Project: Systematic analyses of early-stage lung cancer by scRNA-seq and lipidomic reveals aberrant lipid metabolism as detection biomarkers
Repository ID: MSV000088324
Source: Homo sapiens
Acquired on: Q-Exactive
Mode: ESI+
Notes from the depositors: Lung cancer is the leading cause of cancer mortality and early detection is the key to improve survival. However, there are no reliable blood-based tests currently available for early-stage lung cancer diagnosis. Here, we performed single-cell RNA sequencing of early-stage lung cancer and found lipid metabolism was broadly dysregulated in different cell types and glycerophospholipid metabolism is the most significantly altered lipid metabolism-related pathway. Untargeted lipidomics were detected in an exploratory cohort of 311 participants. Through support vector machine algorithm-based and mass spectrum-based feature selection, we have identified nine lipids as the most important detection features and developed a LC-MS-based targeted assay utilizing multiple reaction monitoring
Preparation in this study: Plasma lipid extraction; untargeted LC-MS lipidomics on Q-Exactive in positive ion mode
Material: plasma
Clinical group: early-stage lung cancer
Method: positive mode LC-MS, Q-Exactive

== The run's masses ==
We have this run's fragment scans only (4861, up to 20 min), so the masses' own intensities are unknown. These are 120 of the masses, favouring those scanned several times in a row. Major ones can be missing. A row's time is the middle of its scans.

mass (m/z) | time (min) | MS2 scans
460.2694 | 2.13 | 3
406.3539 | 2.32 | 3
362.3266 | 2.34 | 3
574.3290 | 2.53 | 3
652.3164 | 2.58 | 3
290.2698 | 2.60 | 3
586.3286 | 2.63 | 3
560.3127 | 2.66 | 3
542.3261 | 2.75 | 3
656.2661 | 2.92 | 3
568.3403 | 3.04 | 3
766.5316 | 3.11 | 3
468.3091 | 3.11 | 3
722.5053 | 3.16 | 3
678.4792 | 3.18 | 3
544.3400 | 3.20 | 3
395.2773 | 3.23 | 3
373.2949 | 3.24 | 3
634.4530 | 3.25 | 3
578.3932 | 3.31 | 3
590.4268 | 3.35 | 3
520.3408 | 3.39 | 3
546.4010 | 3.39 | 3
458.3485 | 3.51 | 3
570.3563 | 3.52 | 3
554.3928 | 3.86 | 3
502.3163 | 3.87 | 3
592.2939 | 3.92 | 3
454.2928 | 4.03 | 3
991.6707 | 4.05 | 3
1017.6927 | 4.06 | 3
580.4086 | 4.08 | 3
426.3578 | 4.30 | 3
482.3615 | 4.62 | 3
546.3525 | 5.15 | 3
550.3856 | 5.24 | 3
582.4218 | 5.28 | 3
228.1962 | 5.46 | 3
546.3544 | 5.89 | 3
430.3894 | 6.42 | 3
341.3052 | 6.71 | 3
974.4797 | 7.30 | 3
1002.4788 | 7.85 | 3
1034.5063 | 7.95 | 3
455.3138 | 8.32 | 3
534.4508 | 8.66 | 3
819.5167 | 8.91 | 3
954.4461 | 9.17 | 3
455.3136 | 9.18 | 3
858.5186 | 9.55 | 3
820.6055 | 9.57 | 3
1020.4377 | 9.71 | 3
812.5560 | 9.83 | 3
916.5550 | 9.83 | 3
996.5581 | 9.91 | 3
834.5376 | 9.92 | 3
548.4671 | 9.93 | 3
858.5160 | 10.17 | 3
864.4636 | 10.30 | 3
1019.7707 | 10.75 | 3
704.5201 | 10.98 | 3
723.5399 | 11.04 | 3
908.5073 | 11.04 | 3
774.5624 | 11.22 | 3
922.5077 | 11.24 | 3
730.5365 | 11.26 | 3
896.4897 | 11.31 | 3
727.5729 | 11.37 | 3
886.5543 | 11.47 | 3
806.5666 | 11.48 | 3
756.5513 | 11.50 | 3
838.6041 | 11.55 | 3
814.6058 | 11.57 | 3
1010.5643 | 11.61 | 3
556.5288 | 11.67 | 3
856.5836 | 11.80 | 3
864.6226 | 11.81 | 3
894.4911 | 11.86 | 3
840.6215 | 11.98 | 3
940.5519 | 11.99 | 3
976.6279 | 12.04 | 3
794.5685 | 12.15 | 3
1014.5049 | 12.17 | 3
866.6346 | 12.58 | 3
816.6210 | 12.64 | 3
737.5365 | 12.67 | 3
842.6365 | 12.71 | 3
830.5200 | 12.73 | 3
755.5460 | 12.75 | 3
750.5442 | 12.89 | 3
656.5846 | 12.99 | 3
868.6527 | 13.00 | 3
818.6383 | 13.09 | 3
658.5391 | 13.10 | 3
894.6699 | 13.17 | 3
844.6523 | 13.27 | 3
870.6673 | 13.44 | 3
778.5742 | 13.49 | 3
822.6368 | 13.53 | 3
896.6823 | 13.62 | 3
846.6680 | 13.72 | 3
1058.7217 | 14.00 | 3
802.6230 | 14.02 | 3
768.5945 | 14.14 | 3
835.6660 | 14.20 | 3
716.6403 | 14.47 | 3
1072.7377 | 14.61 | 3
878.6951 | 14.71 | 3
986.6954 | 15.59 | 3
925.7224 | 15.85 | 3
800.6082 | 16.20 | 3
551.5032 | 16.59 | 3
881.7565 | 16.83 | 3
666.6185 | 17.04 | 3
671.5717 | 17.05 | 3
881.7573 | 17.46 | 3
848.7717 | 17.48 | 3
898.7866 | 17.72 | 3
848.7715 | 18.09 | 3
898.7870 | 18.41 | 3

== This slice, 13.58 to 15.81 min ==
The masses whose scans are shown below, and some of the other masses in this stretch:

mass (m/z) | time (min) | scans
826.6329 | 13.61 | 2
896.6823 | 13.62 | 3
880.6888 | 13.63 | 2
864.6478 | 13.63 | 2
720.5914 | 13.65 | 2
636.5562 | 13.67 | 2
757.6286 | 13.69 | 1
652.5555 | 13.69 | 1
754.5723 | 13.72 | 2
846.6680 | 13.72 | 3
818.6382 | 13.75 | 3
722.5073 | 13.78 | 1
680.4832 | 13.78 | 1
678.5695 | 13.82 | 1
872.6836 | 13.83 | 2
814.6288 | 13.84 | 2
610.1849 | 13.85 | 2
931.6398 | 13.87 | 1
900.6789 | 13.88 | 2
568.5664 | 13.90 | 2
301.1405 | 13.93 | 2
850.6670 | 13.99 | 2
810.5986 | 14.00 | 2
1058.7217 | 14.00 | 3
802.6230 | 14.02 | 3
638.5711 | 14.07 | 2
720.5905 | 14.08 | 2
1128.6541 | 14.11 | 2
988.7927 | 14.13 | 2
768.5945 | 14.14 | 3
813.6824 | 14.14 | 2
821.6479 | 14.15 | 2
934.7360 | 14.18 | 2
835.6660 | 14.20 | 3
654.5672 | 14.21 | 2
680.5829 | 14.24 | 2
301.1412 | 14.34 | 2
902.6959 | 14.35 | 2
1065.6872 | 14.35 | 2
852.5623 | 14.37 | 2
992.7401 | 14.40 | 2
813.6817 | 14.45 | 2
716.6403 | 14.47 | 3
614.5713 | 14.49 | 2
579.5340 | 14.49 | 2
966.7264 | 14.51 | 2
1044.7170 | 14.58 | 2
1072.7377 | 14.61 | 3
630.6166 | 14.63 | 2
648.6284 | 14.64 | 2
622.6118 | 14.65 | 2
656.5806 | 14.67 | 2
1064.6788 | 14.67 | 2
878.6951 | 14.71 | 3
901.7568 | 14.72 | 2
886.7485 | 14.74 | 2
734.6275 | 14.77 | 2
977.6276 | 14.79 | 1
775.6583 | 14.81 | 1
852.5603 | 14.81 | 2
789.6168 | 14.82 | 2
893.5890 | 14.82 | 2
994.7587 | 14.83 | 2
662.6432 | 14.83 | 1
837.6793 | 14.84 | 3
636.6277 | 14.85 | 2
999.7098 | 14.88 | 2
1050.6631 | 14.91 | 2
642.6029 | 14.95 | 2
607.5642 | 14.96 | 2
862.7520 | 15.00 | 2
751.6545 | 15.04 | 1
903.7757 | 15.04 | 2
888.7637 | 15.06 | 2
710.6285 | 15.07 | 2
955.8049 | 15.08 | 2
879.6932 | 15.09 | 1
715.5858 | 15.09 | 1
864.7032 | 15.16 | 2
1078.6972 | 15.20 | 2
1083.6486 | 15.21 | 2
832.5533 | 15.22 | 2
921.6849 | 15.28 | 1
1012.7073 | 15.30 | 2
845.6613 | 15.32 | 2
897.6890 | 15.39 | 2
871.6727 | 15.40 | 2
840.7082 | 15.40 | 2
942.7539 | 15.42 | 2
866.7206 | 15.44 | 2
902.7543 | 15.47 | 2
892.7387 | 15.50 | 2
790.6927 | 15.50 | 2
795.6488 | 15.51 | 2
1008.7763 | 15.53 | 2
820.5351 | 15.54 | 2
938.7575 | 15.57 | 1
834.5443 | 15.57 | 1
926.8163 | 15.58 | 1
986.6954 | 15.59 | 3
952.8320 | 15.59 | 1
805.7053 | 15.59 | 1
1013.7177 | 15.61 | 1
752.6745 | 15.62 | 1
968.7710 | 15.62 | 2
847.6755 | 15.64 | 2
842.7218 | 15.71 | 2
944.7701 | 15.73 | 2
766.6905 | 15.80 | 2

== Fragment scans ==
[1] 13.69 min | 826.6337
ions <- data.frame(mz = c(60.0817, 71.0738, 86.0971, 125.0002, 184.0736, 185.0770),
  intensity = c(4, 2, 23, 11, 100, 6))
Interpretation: Ion formula probably C47H89NO8P+. Class: Glycerophospholipids.
Annotated peaks:
  60.0817 C3H10N+
  86.0971 C5H12N+
  125.0002 C2H6O4P+

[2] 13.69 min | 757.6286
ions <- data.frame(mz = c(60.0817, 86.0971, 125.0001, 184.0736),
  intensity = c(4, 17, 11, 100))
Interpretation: C43H86N2O6P+; most likely C43H85N2O6P as [M+H]+. No structure assigned. This scan alone may not settle the call.
Annotated peaks:
  86.0971 C5H12N+
  125.0001 C2H6O4P+

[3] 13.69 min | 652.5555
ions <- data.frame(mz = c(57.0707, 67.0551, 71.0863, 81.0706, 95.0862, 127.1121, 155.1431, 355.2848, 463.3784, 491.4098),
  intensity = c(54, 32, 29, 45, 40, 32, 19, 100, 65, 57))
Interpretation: Ion formula probably C39H74NO6+.
Annotated peaks:
  57.0707 C4H9+
  67.0551 C5H7+
  71.0863 C5H11+
  81.0706 C6H9+
  95.0862 C7H11+
  127.1121 C8H15O+
  155.1431 C10H19O+
  355.2848 C21H39O4+
  463.3784 C29H51O4+
  491.4098 C31H55O4+

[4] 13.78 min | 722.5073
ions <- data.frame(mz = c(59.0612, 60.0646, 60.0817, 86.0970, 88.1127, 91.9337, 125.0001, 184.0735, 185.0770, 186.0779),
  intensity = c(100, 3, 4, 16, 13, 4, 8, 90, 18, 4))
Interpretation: Fragments with one fitting formula: 88.1127 C5H14N+, 86.0970 C5H12N+, 59.0612 C2H7N2+.

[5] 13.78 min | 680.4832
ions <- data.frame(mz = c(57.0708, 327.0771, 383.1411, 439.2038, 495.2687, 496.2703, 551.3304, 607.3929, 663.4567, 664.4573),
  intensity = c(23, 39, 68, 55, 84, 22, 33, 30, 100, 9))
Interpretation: Likely Tris(2,4-di-tert-butylphenyl)phosphate, CC(C)(C)c1ccc(OP(=O)(Oc2ccc(C(C)(C)C)cc2C(C)(C)C)Oc2ccc(C(C)(C)C)cc2C(C)(C)C)c(C(C)(C)C)c1 (C42H63O4P, [M+NH4]+). Class: Organic phosphoric acids and derivatives.
Annotated peaks:
  57.0708 C4H9+
  327.0771 C18H16O4P+
  383.1411 C22H24O4P+
  439.2038 C26H32O4P+
  495.2687 C30H40O4P+
  551.3304 C34H48O4P+
  607.3929 C38H56O4P+ (C4H11N lost)
  663.4567 C42H64O4P+ (NH3 lost)
Possible structures for C42H63O4P [M+NH4]+ (probability):
  Tris(2,4-di-tert-butylphenyl)phosphate, CC(C)(C)c1ccc(OP(=O)(Oc2ccc(C(C)(C)C)cc2C(C)(C)C)Oc2ccc(C(C)(C)C)cc2C(C)(C)C)c(C(C)(C)C)c1: 84%
  other: 16%

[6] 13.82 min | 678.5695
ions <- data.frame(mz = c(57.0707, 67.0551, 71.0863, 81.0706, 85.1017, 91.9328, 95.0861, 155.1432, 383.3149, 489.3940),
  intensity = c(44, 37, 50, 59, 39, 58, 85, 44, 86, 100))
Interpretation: Lipid: TG 38:3 (C41H72O6, [M+NH4]+).
Annotated peaks:
  57.0707 C4H9+
  67.0551 C5H7+
  71.0863 C5H11+
  81.0706 C6H9+
  85.1017 C6H13+
  95.0861 C7H11+
  155.1432 C10H19O+
  383.3149 C23H43O4+
  489.3940 C31H53O4+

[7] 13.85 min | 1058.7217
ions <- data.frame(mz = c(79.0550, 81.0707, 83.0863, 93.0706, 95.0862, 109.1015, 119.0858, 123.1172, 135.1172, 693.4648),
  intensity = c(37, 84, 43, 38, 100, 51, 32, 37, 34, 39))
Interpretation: Fragments with one fitting formula: 135.1172 C10H15+, 123.1172 C9H15+, 119.0858 C9H11+, 109.1015 C8H13+, 95.0862 C7H11+, 93.0706 C7H9+, 83.0863 C6H11+, 81.0707 C6H9+, 79.0550 C6H7+.

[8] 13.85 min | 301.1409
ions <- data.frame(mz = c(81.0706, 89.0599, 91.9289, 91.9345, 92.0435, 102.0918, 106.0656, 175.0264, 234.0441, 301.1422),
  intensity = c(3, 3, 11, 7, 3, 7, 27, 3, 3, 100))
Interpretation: Fragments with one fitting formula: 106.0656 C7H8N+, 89.0599 C4H9O2+, 81.0706 C6H9+.

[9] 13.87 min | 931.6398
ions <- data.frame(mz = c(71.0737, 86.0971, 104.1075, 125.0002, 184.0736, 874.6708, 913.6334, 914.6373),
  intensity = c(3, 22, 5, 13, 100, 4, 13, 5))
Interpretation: Mass differences fit H2O to 913.6334. Fragments with one fitting formula: 104.1075 C5H14NO+, 86.0971 C5H12N+.

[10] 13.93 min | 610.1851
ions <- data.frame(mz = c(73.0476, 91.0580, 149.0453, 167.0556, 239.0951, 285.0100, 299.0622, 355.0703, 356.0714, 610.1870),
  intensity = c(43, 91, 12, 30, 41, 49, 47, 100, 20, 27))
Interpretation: Reads as siloxane background ion.

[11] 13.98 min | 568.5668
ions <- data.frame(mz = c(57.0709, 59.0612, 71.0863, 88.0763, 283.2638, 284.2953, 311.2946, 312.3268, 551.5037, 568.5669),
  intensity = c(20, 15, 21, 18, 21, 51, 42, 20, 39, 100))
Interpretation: Ion formula probably C36H74NO3+.
Annotated peaks:
  57.0709 C4H9+
  71.0863 C5H11+
  88.0763 C4H10NO+
  283.2638 C18H35O2+
  284.2953 C18H38NO+
  311.2946 C20H39O2+
  312.3268 C20H42NO+
  568.5669 C36H74NO3+ (precursor)
Possible structures for C36H73NO3 [M+H]+ (probability):
  N-(16,18-dihydroxyoctadecyl)octadecanamide, CCCCCCCCCCCCCCCCCC(=O)NCCCCCCCCCCCCCCCC(O)CCO: 7%
  other: 93%

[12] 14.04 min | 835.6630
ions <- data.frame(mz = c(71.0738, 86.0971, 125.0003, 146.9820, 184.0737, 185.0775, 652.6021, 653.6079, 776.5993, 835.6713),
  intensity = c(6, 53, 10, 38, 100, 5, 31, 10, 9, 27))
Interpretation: Ion formula probably C47H93N2NaO6P+.
Annotated peaks:
  86.0971 C5H12N+
  776.5993 C44H84NNaO6P+ (C3H9N lost)
  835.6713 C47H93N2NaO6P+ (precursor)

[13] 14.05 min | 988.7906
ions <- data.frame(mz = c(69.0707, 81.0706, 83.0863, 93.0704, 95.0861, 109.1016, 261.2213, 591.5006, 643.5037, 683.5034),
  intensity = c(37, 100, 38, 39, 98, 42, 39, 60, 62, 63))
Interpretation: Fragments with one fitting formula: 109.1016 C8H13+, 95.0861 C7H11+, 93.0704 C7H9+, 83.0863 C6H11+, 81.0706 C6H9+, 69.0707 C5H9+.

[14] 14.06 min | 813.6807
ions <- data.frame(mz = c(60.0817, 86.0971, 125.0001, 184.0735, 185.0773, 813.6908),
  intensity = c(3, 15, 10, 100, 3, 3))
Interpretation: sphingomyelin; SM 42:2;O2; C47H93N2O6P; [M+H]+.
Annotated peaks:
  86.0971 C5H12N+
  125.0001 C2H6O4P+
  813.6908 C47H94N2O6P+ (precursor)

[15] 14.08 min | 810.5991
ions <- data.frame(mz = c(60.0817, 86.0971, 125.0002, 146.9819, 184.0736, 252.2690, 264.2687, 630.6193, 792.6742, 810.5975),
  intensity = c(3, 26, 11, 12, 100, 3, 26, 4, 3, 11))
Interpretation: Lipid PC 38:4 (C46H84NO8P, [M+H]+); chains and positions are not fixed.
Annotated peaks:
  86.0971 C5H12N+
  125.0002 C2H6O4P+
  264.2687 C18H34N+
  630.6193 C42H80NO2+
  810.5975 C46H85NO8P+ (precursor)

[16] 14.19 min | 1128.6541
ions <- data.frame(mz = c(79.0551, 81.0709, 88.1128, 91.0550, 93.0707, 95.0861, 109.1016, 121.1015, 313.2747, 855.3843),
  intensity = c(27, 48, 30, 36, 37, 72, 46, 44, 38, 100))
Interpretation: Fragments with one fitting formula: 121.1015 C9H13+, 109.1016 C8H13+, 95.0861 C7H11+, 93.0707 C7H9+, 91.0550 C7H7+, 88.1128 C5H14N+, 81.0709 C6H9+, 79.0551 C6H7+.

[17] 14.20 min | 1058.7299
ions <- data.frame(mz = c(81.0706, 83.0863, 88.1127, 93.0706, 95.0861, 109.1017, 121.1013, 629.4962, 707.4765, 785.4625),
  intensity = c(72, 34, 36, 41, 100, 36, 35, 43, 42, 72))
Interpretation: Fragments with one fitting formula: 121.1013 C9H13+, 109.1017 C8H13+, 95.0861 C7H11+, 93.0706 C7H9+, 88.1127 C5H14N+, 83.0863 C6H11+, 81.0706 C6H9+.

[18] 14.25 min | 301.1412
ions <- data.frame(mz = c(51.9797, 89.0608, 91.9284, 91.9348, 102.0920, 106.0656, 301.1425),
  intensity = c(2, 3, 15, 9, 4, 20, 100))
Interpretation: Fragments with one fitting formula: 106.0656 C7H8N+, 89.0608 C4H9O2+.

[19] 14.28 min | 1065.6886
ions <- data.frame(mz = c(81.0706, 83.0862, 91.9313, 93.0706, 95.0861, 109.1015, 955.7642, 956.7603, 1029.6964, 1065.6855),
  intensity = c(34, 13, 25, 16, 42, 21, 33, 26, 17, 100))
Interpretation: Fragments with one fitting formula: 109.1015 C8H13+, 95.0861 C7H11+, 93.0706 C7H9+, 83.0862 C6H11+, 81.0706 C6H9+.

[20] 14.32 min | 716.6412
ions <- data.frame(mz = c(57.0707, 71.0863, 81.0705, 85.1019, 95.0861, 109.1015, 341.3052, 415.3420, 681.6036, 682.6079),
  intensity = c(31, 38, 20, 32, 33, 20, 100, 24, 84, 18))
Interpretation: C42H86NO7+; most likely C42H82O7 as [M+NH4]+. No structure assigned. Class: Glycerolipids.
Annotated peaks:
  57.0707 C4H9+
  71.0863 C5H11+
  81.0705 C6H9+
  85.1019 C6H13+
  95.0861 C7H11+
  109.1015 C8H13+
  341.3052 C21H41O3+
  415.3420 C24H47O5+
  681.6036 C42H81O6+ (H2O + NH3 lost)
Possible structures for C42H82O7 [M+NH4]+ (probability):
  CCCCCCCCCCCCCCCCCC(=O)OCC(O)COCC(O)COC(=O)CCCCCCCCCCCCCCCCC: 9%
  CCCCCCCCCCCCCCCCCC(=O)OCC(COCC(O)CO)OC(=O)CCCCCCCCCCCCCCCCC: 7%
  CCCCCCCCCCCCCCCCCC(=O)OCC(O)COCC(CO)OC(=O)CCCCCCCCCCCCCCCCC: 5%
  CCCCCCCCCCCCCCCCCC(=O)OC(CO)COCC(CO)OC(=O)CCCCCCCCCCCCCCCCC: 3%
  other: 76%

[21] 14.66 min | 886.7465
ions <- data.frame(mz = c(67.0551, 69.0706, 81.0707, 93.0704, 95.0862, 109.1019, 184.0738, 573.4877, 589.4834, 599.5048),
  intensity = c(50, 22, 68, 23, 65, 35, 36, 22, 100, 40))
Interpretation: The ion is best explained as C55H100NO7+.
Annotated peaks:
  67.0551 C5H7+
  69.0706 C5H9+
  81.0707 C6H9+
  93.0704 C7H9+
  95.0862 C7H11+
  109.1019 C8H13+
  573.4877 C37H65O4+
  589.4834 C37H65O5+
  599.5048 C39H67O4+

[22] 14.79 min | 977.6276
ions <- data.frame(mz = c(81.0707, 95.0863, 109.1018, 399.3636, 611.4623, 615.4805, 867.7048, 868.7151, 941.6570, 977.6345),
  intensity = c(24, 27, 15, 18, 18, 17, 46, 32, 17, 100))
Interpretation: Mass differences fit HCl to 941.6570. Fragments with one fitting formula: 109.1018 C8H13+, 95.0863 C7H11+, 81.0707 C6H9+.

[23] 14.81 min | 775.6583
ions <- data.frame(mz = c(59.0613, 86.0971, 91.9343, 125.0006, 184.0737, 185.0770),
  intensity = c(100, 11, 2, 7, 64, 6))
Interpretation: Fragments with one fitting formula: 86.0971 C5H12N+, 59.0613 C2H7N2+.

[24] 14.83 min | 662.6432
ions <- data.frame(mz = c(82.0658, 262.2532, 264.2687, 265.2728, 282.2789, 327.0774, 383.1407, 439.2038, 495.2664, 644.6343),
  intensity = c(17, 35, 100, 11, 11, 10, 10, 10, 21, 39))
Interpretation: ceramide; Cer 43:2;O2; C43H83NO3; [M+H]+. Only the total of carbons and double bonds is known.
Annotated peaks:
  82.0658 C5H8N+
  262.2532 C18H32N+
  264.2687 C18H34N+
  282.2789 C18H36NO+
  644.6343 C43H82NO2+ (H2O lost)

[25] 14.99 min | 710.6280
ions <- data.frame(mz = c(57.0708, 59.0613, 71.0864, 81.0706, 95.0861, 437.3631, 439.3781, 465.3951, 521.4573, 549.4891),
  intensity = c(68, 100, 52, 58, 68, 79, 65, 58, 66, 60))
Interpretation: [M+NH4]+ of TG 40:1, C43H80O6 (rule-based lipid annotation).
Annotated peaks:
  57.0708 C4H9+
  71.0864 C5H11+
  81.0706 C6H9+
  95.0861 C7H11+
  437.3631 C27H49O4+
  439.3781 C27H51O4+
  465.3951 C29H53O4+
  521.4573 C33H61O4+
  549.4891 C35H65O4+

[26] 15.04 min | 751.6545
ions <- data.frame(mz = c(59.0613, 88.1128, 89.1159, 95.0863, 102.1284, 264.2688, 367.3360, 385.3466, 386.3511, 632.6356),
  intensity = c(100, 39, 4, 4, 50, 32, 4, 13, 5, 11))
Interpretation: Formula candidates: C45H87N2O6+ 0.09. Fragments with one fitting formula: 102.1284 C6H16N+, 88.1128 C5H14N+, 59.0613 C2H7N2+.

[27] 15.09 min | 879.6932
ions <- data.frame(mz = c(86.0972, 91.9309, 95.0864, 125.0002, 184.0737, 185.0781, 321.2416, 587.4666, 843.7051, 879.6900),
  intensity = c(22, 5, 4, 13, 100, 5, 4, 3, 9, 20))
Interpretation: C51H96N2O7P+; most likely C51H95N2O7P as [M+H]+. No structure assigned.
Annotated peaks:
  86.0972 C5H12N+
  95.0864 C7H11+
  125.0002 C2H6O4P+
  879.6900 C51H96N2O7P+ (precursor)

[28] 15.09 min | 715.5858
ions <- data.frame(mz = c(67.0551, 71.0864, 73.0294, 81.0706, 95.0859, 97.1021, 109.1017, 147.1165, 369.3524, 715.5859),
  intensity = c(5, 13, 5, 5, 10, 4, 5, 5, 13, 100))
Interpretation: Elutes with scan 25, and together they fit one molecule, C43H80O6, as [M+NH4]+ there and [M+Na]+ here. That would make the ion C43H80NaO6+.
Annotated peaks:
  67.0551 C5H7+
  71.0864 C5H11+
  73.0294 C3H5O2+
  81.0706 C6H9+
  95.0859 C7H11+
  97.1021 C7H13+
  109.1017 C8H13+
  147.1165 C11H15+
  715.5859 C43H80NaO6+ (precursor)

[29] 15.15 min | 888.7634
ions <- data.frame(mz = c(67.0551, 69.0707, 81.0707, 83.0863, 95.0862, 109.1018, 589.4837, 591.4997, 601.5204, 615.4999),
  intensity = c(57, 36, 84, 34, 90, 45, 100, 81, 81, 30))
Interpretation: Ion formula probably C55H102NO7+.
Annotated peaks:
  67.0551 C5H7+
  69.0707 C5H9+
  81.0707 C6H9+
  83.0863 C6H11+
  95.0862 C7H11+
  109.1018 C8H13+
  589.4837 C37H65O5+
  591.4997 C37H67O5+
  601.5204 C39H69O4+
  615.4999 C39H67O5+

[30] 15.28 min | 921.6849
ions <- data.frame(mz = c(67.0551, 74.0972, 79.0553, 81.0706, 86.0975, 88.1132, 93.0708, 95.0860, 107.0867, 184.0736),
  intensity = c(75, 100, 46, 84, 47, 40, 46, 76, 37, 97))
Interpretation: Fragments with one fitting formula: 107.0867 C8H11+, 95.0860 C7H11+, 93.0708 C7H9+, 88.1132 C5H14N+, 86.0975 C5H12N+, 81.0706 C6H9+, 79.0553 C6H7+, 74.0972 C4H12N+, 67.0551 C5H7+.

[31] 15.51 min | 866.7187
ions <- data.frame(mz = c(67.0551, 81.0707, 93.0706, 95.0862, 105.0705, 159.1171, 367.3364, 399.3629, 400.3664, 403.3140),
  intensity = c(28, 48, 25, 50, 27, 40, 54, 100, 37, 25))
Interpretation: Ion formula probably C55H96NO6+.
Annotated peaks:
  67.0551 C5H7+
  81.0707 C6H9+
  93.0706 C7H9+
  95.0862 C7H11+
  105.0705 C8H9+
  159.1171 C12H15+
  367.3364 C27H43+
  399.3629 C28H47O+

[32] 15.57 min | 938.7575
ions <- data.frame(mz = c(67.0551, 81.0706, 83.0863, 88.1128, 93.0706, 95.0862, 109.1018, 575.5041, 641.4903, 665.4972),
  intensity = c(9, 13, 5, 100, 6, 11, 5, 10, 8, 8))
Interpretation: Fragments with one fitting formula: 95.0862 C7H11+, 93.0706 C7H9+, 88.1128 C5H14N+, 81.0706 C6H9+, 67.0551 C5H7+.

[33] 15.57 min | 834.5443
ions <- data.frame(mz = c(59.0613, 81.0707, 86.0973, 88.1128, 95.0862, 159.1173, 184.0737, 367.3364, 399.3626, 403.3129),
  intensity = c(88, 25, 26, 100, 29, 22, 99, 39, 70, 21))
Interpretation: Fragments with one fitting formula: 159.1173 C12H15+, 95.0862 C7H11+, 88.1128 C5H14N+, 86.0973 C5H12N+, 81.0707 C6H9+, 59.0613 C2H7N2+.

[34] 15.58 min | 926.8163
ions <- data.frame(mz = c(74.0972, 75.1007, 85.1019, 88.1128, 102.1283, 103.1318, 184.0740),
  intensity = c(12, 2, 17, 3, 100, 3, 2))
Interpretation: Ion formula probably C59H108NO6+. Class: Glycerolipids. This scan alone may not settle the call.
Annotated peaks:
  85.1019 C6H13+

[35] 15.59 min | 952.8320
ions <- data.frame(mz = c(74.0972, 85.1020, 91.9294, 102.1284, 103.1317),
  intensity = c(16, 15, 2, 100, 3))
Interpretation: Ion formula probably C61H110NO6+.
Annotated peaks:
  85.1020 C6H13+

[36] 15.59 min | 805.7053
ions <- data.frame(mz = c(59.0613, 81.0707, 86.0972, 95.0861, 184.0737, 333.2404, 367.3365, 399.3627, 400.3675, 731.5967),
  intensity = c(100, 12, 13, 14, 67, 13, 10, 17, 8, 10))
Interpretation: Fragments with one fitting formula: 95.0861 C7H11+, 86.0972 C5H12N+, 81.0707 C6H9+, 59.0613 C2H7N2+.

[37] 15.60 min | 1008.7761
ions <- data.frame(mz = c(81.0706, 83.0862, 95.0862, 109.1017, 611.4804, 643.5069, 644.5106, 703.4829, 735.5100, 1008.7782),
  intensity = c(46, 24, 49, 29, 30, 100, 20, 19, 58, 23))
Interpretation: Fragments with one fitting formula: 109.1017 C8H13+, 95.0862 C7H11+, 83.0862 C6H11+, 81.0706 C6H9+.

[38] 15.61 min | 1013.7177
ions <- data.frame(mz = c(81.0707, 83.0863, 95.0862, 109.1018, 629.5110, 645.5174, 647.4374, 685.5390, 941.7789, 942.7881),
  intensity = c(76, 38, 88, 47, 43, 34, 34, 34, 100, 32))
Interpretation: Fragments with one fitting formula: 109.1018 C8H13+, 95.0862 C7H11+, 83.0863 C6H11+, 81.0707 C6H9+.

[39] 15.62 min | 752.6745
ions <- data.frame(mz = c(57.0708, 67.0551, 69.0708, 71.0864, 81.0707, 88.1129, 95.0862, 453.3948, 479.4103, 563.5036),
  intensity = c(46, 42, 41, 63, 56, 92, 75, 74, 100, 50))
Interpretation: The ion is C46H90NO6+. Class: Glycerolipids.
Annotated peaks:
  57.0708 C4H9+
  67.0551 C5H7+
  69.0708 C5H9+
  71.0864 C5H11+
  81.0707 C6H9+
  95.0862 C7H11+
  453.3948 C28H53O4+
  479.4103 C30H55O4+
  563.5036 C36H67O4+

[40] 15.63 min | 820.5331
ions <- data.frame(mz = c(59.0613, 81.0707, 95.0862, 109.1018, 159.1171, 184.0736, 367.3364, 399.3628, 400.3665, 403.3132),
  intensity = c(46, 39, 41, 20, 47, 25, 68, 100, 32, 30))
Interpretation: Fragments with one fitting formula: 109.1018 C8H13+, 95.0862 C7H11+, 81.0707 C6H9+, 59.0613 C2H7N2+.

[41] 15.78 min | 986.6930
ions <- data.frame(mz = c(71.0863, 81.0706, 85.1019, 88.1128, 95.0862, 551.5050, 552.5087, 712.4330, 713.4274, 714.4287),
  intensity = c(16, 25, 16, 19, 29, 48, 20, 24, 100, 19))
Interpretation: Fragments with one fitting formula: 95.0862 C7H11+, 88.1128 C5H14N+, 85.1019 C6H13+, 81.0706 C6H9+, 71.0863 C5H11+.

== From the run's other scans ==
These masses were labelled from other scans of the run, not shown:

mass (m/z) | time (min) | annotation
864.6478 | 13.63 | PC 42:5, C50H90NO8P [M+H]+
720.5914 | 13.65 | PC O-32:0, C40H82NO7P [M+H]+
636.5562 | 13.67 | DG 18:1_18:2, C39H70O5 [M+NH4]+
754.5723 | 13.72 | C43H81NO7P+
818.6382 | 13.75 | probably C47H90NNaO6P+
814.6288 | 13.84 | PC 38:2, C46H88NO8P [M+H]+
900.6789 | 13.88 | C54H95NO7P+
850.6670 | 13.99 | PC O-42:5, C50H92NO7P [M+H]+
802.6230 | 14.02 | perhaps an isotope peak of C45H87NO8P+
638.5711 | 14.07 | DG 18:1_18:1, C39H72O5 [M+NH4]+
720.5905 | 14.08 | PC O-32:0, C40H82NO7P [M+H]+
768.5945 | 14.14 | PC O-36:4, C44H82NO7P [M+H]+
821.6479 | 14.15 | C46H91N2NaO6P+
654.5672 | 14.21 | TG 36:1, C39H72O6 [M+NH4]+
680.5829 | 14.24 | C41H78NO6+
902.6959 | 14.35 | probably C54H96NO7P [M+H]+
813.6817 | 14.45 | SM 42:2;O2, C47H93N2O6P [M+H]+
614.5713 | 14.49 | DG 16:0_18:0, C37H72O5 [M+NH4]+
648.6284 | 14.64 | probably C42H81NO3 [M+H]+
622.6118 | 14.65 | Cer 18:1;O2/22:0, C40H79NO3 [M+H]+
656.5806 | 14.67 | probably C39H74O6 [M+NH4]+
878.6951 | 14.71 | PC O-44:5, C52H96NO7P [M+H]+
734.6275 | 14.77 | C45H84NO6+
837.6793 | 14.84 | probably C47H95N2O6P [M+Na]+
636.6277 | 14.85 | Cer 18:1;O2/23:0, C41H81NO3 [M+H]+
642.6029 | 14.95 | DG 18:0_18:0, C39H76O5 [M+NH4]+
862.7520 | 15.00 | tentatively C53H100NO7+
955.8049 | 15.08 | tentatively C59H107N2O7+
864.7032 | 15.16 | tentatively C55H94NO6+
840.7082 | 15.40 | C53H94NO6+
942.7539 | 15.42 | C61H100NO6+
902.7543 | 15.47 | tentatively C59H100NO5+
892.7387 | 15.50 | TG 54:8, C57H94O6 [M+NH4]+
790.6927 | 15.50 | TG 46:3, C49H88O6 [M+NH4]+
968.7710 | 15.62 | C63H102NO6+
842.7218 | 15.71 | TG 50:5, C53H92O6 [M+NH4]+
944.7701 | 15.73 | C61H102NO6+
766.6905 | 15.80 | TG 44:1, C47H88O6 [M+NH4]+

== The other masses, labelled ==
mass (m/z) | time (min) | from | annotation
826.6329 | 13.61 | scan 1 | tentatively C47H89NO8P+
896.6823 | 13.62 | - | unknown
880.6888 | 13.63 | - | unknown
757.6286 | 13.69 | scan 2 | probably C43H85N2O6P [M+H]+
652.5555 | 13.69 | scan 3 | tentatively C39H74NO6+
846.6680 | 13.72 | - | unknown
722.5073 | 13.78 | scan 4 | unknown
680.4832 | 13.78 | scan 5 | likely Tris(2,4-di-tert-butylphenyl)phosphate, C42H63O4P [M+NH4]+, usually a lab contaminant
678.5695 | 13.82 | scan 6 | TG 38:3, C41H72O6 [M+NH4]+
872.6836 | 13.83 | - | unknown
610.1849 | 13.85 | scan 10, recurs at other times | probably a siloxane background ion (perhaps background, or a peak's tail)
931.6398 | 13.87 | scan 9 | unknown
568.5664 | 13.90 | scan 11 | tentatively C36H74NO3+
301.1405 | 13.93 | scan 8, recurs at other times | unknown (perhaps background, or a peak's tail)
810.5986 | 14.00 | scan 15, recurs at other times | PC 38:4, C46H84NO8P [M+H]+ (perhaps background, or a peak's tail)
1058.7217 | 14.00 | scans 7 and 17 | unknown
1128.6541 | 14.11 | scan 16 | unknown
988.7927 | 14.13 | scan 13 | unknown
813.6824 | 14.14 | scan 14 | SM 42:2;O2, C47H93N2O6P [M+H]+
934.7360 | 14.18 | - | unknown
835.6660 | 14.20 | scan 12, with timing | probably [M+Na]+ of the molecule that gives 813.6824 (SM 42:2;O2)
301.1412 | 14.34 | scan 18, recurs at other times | unknown (perhaps background, or a peak's tail)
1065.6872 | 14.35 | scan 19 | unknown
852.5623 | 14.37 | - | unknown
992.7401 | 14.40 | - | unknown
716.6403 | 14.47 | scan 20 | probably C42H82O7 [M+NH4]+
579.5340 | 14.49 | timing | probably [M+H-H2O]+ of the molecule that gives 614.5713 (DG 16:0_18:0)
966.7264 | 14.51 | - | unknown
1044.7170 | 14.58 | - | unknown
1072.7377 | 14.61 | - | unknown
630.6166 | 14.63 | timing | probably [M+H-H2O]+ of the molecule that gives 648.6284 (C42H81NO3)
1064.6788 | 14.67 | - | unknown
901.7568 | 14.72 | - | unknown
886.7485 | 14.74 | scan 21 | C55H100NO7+
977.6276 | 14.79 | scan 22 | unknown
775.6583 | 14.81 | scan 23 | unknown
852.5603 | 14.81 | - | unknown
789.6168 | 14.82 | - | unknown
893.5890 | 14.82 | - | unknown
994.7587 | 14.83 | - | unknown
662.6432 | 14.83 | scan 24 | Cer 43:2;O2, C43H83NO3 [M+H]+
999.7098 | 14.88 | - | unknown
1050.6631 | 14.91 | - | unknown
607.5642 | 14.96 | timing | probably [M+H-H2O]+ of the molecule that gives 642.6029 (DG 18:0_18:0)
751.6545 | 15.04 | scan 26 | unknown
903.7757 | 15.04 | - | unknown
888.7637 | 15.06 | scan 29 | tentatively C55H102NO7+
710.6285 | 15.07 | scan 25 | TG 40:1, C43H80O6 [M+NH4]+
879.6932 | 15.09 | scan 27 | probably C51H95N2O7P [M+H]+
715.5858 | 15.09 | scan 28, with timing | probably [M+Na]+ of the molecule that gives 710.6285 (TG 40:1)
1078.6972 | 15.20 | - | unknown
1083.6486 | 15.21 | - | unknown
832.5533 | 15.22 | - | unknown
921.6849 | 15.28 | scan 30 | unknown
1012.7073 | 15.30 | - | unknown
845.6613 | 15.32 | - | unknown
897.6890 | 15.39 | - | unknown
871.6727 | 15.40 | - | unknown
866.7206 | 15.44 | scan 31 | tentatively C55H96NO6+
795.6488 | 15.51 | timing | probably [M+Na]+ of the molecule that gives 790.6927 (TG 46:3)
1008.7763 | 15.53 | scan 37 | unknown
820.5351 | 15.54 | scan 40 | unknown
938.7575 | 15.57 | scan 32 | unknown
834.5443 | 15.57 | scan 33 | unknown
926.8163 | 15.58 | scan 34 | tentatively C59H108NO6+
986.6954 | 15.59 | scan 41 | unknown
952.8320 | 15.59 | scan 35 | tentatively C61H110NO6+
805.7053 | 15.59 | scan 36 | unknown
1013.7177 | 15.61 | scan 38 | unknown
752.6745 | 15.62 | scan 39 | C46H90NO6+
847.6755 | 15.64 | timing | probably [M+Na]+ of the molecule that gives 842.7218 (TG 50:5)

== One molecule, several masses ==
- At 14.14 min, 2 masses probably come from one molecule, SM 42:2;O2 (C47H93N2O6P): 813.6824 [M+H]+ and 835.6660 [M+Na]+.
- At 14.49 min, 2 masses probably come from one molecule, DG 16:0_18:0 (C37H72O5): 614.5713 [M+NH4]+ and 579.5340 [M+H-H2O]+.
- At 14.64 min, 2 masses probably come from one molecule, C42H81NO3: 648.6284 [M+H]+ and 630.6166 [M+H-H2O]+.
- At 14.95 min, 2 masses probably come from one molecule, DG 18:0_18:0 (C39H76O5): 642.6029 [M+NH4]+ and 607.5642 [M+H-H2O]+.
- At 15.07 min, 2 masses probably come from one molecule, TG 40:1 (C43H80O6): 710.6285 [M+NH4]+ and 715.5858 [M+Na]+.
- At 15.50 min, 2 masses probably come from one molecule, TG 46:3 (C49H88O6): 790.6927 [M+NH4]+ and 795.6488 [M+Na]+.
- At 15.71 min, 2 masses probably come from one molecule, TG 50:5 (C53H92O6): 842.7218 [M+NH4]+ and 847.6755 [M+Na]+.